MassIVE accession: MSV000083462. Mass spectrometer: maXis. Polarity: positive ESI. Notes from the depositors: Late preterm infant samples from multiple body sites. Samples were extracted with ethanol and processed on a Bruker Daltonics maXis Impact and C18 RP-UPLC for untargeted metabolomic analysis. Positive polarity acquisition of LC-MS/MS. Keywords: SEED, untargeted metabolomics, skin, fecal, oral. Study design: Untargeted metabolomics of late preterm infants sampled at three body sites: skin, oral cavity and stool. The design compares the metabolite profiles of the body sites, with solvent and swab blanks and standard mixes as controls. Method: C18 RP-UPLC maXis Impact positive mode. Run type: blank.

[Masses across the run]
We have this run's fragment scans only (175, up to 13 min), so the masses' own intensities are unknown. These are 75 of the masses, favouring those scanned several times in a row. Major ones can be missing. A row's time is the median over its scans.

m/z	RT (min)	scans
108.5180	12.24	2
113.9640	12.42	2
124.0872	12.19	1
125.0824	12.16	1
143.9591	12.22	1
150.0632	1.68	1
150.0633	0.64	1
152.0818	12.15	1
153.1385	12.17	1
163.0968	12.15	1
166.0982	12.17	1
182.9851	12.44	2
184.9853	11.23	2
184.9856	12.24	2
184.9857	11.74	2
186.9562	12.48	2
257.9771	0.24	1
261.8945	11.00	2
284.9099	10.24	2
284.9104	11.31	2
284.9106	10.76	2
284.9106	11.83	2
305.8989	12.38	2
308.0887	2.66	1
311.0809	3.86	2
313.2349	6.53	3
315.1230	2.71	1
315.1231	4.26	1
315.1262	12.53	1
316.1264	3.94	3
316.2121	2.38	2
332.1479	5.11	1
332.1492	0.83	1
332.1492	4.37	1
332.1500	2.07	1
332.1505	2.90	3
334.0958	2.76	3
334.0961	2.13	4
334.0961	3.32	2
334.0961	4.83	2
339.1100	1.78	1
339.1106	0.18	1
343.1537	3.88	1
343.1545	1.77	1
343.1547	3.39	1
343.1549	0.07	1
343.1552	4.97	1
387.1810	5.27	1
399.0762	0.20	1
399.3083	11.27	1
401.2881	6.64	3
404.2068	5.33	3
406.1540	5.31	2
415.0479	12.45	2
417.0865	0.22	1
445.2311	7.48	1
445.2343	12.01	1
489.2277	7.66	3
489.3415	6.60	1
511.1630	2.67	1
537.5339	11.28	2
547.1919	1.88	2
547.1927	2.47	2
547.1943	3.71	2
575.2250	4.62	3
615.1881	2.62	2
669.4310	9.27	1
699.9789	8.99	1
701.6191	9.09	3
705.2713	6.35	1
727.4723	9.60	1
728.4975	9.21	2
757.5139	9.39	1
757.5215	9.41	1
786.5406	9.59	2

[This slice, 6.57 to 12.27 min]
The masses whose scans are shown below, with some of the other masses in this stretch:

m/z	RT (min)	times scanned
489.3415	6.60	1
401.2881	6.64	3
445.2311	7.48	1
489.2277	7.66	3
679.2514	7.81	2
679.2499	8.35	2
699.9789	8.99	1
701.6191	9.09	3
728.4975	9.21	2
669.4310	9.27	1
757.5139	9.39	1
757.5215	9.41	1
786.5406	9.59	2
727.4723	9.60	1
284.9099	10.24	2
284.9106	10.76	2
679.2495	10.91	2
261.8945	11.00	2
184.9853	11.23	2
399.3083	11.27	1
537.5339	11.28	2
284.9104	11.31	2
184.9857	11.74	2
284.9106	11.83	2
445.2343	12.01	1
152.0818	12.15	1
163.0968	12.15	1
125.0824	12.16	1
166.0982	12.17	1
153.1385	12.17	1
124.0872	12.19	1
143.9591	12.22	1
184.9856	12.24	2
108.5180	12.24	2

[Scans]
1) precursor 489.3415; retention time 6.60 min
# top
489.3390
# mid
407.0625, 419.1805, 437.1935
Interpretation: Best ion formula, uncertain: C24H50NaO8+. This ion alone may not settle the call.

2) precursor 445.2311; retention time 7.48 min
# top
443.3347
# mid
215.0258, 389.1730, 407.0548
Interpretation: Best ion formula, uncertain: C20H39NaO7P+. A better scan would help confirm this. Some main peaks are unassigned, so the spectrum may be mixed.

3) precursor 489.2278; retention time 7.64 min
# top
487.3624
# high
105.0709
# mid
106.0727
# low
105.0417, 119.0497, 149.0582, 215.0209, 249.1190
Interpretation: Best ion formula, uncertain: C30H33O6+. This ion alone may not settle the call. Some main peaks are unassigned, so the spectrum may be mixed.

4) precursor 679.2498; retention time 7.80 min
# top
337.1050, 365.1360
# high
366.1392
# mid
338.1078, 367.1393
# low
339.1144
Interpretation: Ranked ion formulas (unconfirmed): C29H43O18+, score 0.10. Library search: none.

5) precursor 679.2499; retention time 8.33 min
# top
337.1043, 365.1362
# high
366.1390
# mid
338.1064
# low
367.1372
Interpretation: Ranked ion formulas (unconfirmed): C29H43O18+, score 0.10. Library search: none.

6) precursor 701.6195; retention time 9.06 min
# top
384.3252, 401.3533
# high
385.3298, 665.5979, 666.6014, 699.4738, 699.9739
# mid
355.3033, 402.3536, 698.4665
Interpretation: Best ion formula, uncertain: C44H81N2O4+. Confidence 0.67. Likely class: Fatty Acyls.
Possible structures for C44H80N2O4 [M+H]+ (probability):
  CCCCCCC(O)CCCCCCCCCCC(=O)NCc1cccc(CNC(=O)CCCCCCCCCCC(O)CCCCCC)c1, p=0.28
  CCCCCCC(O)CCCCCCCCCCC(=O)NCc1ccc(CNC(=O)CCCCCCCCCCC(O)CCCCCC)cc1, p=0.17
  CCCCCCCC(O)CCCCCCCCCC(=O)NCc1cccc(CNC(=O)CCCCCCCCCC(O)CCCCCCC)c1, p=0.03
  something else, p=0.52
Annotated peaks:
  355.3033 = C25H39O+
  384.3252 = C26H42NO+
  401.3533 = C26H45N2O+
  665.5979 = C44H77N2O2+

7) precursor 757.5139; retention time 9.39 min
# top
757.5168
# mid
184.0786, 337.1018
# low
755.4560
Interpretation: Best ion formula, uncertain: C43H75NaO7P+. This ion alone may not settle the call.

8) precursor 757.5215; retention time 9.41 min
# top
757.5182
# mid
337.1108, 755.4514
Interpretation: Best ion formula, uncertain: C43H75NaO7P+. This ion alone may not settle the call. Confidence 0.66.

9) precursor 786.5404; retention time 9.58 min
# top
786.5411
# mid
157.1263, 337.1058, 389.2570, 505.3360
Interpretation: Best ion formula, uncertain: C44H78NNaO7P+. This ion alone may not settle the call.

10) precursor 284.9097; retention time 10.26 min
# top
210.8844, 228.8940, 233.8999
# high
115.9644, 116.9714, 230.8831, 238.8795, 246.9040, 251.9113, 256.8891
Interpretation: Reads as inorganic or metal-containing ion. Confidence 0.80.

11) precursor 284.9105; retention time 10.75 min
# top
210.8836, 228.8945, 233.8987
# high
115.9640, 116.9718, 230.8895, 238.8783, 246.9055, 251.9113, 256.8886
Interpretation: Reads as inorganic or metal-containing ion. Confidence 0.80.

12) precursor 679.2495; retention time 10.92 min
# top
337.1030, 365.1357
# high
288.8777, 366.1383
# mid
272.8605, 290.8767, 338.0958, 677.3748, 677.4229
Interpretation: No confident formula. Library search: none.

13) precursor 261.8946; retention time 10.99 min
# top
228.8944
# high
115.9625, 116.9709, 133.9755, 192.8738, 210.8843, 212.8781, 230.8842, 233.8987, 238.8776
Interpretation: Reads as inorganic or metal-containing ion. Confidence 0.80.

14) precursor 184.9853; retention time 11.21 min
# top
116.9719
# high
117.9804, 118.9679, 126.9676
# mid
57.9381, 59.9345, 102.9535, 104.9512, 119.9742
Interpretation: Reads as inorganic or metal-containing ion. Confidence 0.80.

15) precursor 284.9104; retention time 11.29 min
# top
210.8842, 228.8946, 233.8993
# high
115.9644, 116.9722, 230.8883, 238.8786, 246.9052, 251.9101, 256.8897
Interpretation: Reads as inorganic or metal-containing ion. Confidence 0.80.

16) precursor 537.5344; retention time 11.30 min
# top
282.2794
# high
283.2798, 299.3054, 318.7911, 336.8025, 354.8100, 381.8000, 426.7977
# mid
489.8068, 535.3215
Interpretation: Tentatively N-[2-(hexadecanoylamino)ethyl]hexadecanamide, CCCCCCCCCCCCCCCC(=O)NCCNC(=O)CCCCCCCCCCCCCCC or a related isomer (C34H68N2O2, [M+H]+). Some main peaks are unassigned, so the spectrum may be mixed.

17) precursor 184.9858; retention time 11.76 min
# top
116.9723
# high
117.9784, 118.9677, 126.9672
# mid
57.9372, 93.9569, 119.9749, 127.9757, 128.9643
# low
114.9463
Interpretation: Reads as inorganic or metal-containing ion. Confidence 0.80.

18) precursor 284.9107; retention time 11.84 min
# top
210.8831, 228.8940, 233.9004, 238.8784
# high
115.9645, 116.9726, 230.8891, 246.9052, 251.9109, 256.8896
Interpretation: Reads as inorganic or metal-containing ion. Confidence 0.80.

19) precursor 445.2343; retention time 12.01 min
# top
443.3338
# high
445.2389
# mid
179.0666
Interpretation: Best ion formula, uncertain: C20H39NaO7P+. A better scan would help confirm this. Some main peaks are unassigned, so the spectrum may be mixed.

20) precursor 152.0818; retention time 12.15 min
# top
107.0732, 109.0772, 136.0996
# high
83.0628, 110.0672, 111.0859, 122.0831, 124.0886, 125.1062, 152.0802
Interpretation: Best ion formula, uncertain: C7H10N3O+. A better scan would help confirm this.

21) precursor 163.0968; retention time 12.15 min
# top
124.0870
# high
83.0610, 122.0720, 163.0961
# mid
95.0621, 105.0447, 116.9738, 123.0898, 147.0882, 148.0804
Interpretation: Ion C8H11N4+, likely [M+H]+ of C8H10N4; structure open. A better scan would help confirm this. Confidence 0.71.
Annotated peaks:
  83.0610 = C4H7N2+
  95.0621 = C5H7N2+
  105.0447 = C6H5N2+
  122.0720 = C6H8N3+
  124.0870 = C6H10N3+

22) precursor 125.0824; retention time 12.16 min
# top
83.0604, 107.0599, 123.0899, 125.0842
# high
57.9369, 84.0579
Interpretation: Best ion formula, uncertain: C5H9N4+.

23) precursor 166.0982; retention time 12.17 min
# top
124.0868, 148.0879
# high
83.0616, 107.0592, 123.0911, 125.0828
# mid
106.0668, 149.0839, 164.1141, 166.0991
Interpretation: Ion C8H12N3O+, likely [M+H]+ of C8H11N3O; structure open. Confidence 0.87.
Annotated peaks:
  83.0616 = C4H7N2+
  106.0668 = C7H8N+
  107.0592 = C6H7N2+
  123.0911 = C7H11N2+
  124.0868 = C6H10N3+
  148.0879 = C8H10N3+
  166.0991 = C8H12N3O+ precursor

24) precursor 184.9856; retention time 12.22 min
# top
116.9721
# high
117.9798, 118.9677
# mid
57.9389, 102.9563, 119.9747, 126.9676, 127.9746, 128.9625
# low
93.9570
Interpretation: Reads as inorganic or metal-containing ion. Confidence 0.80.

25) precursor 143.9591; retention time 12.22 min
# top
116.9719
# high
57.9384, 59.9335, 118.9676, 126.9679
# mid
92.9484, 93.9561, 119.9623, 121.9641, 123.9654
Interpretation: Reads as inorganic or metal-containing ion. Confidence 0.80.

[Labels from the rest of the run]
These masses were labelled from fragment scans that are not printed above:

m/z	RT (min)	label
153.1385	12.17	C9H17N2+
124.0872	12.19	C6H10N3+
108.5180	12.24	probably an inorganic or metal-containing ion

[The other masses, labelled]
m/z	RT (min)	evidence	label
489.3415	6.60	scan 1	tentatively C24H50NaO8+
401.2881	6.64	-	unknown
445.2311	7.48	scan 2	tentatively C20H39NaO7P+ (the spectrum may be mixed)
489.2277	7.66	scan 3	tentatively C30H33O6+ (the spectrum may be mixed)
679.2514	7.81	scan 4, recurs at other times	unknown (perhaps background, or a peak's tail)
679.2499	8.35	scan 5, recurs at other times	unknown (perhaps background, or a peak's tail)
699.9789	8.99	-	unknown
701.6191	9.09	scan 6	tentatively C44H81N2O4+
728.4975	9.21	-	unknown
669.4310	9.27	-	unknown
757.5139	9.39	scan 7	tentatively C43H75NaO7P+
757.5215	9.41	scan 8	tentatively C43H75NaO7P+
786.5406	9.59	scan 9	tentatively C44H78NNaO7P+
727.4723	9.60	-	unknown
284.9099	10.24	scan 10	probably an inorganic or metal-containing ion
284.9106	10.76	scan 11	probably an inorganic or metal-containing ion
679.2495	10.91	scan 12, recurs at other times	unknown (perhaps background, or a peak's tail)
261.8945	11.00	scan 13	probably an inorganic or metal-containing ion
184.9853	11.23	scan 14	probably an inorganic or metal-containing ion
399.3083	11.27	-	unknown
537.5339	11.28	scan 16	tentatively N-[2-(hexadecanoylamino)ethyl]hexadecanamide or an isomer, C34H68N2O2 [M+H]+ (the spectrum may be mixed), usually a lab contaminant
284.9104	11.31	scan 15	probably an inorganic or metal-containing ion
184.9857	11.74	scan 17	probably an inorganic or metal-containing ion
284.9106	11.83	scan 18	probably an inorganic or metal-containing ion
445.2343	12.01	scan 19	tentatively C20H39NaO7P+ (the spectrum may be mixed)
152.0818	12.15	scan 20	tentatively C7H10N3O+
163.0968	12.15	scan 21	probably C8H10N4 [M+H]+
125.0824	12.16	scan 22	tentatively C5H9N4+
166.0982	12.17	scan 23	probably C8H11N3O [M+H]+
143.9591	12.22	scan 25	probably an inorganic or metal-containing ion
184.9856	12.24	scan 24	probably an inorganic or metal-containing ion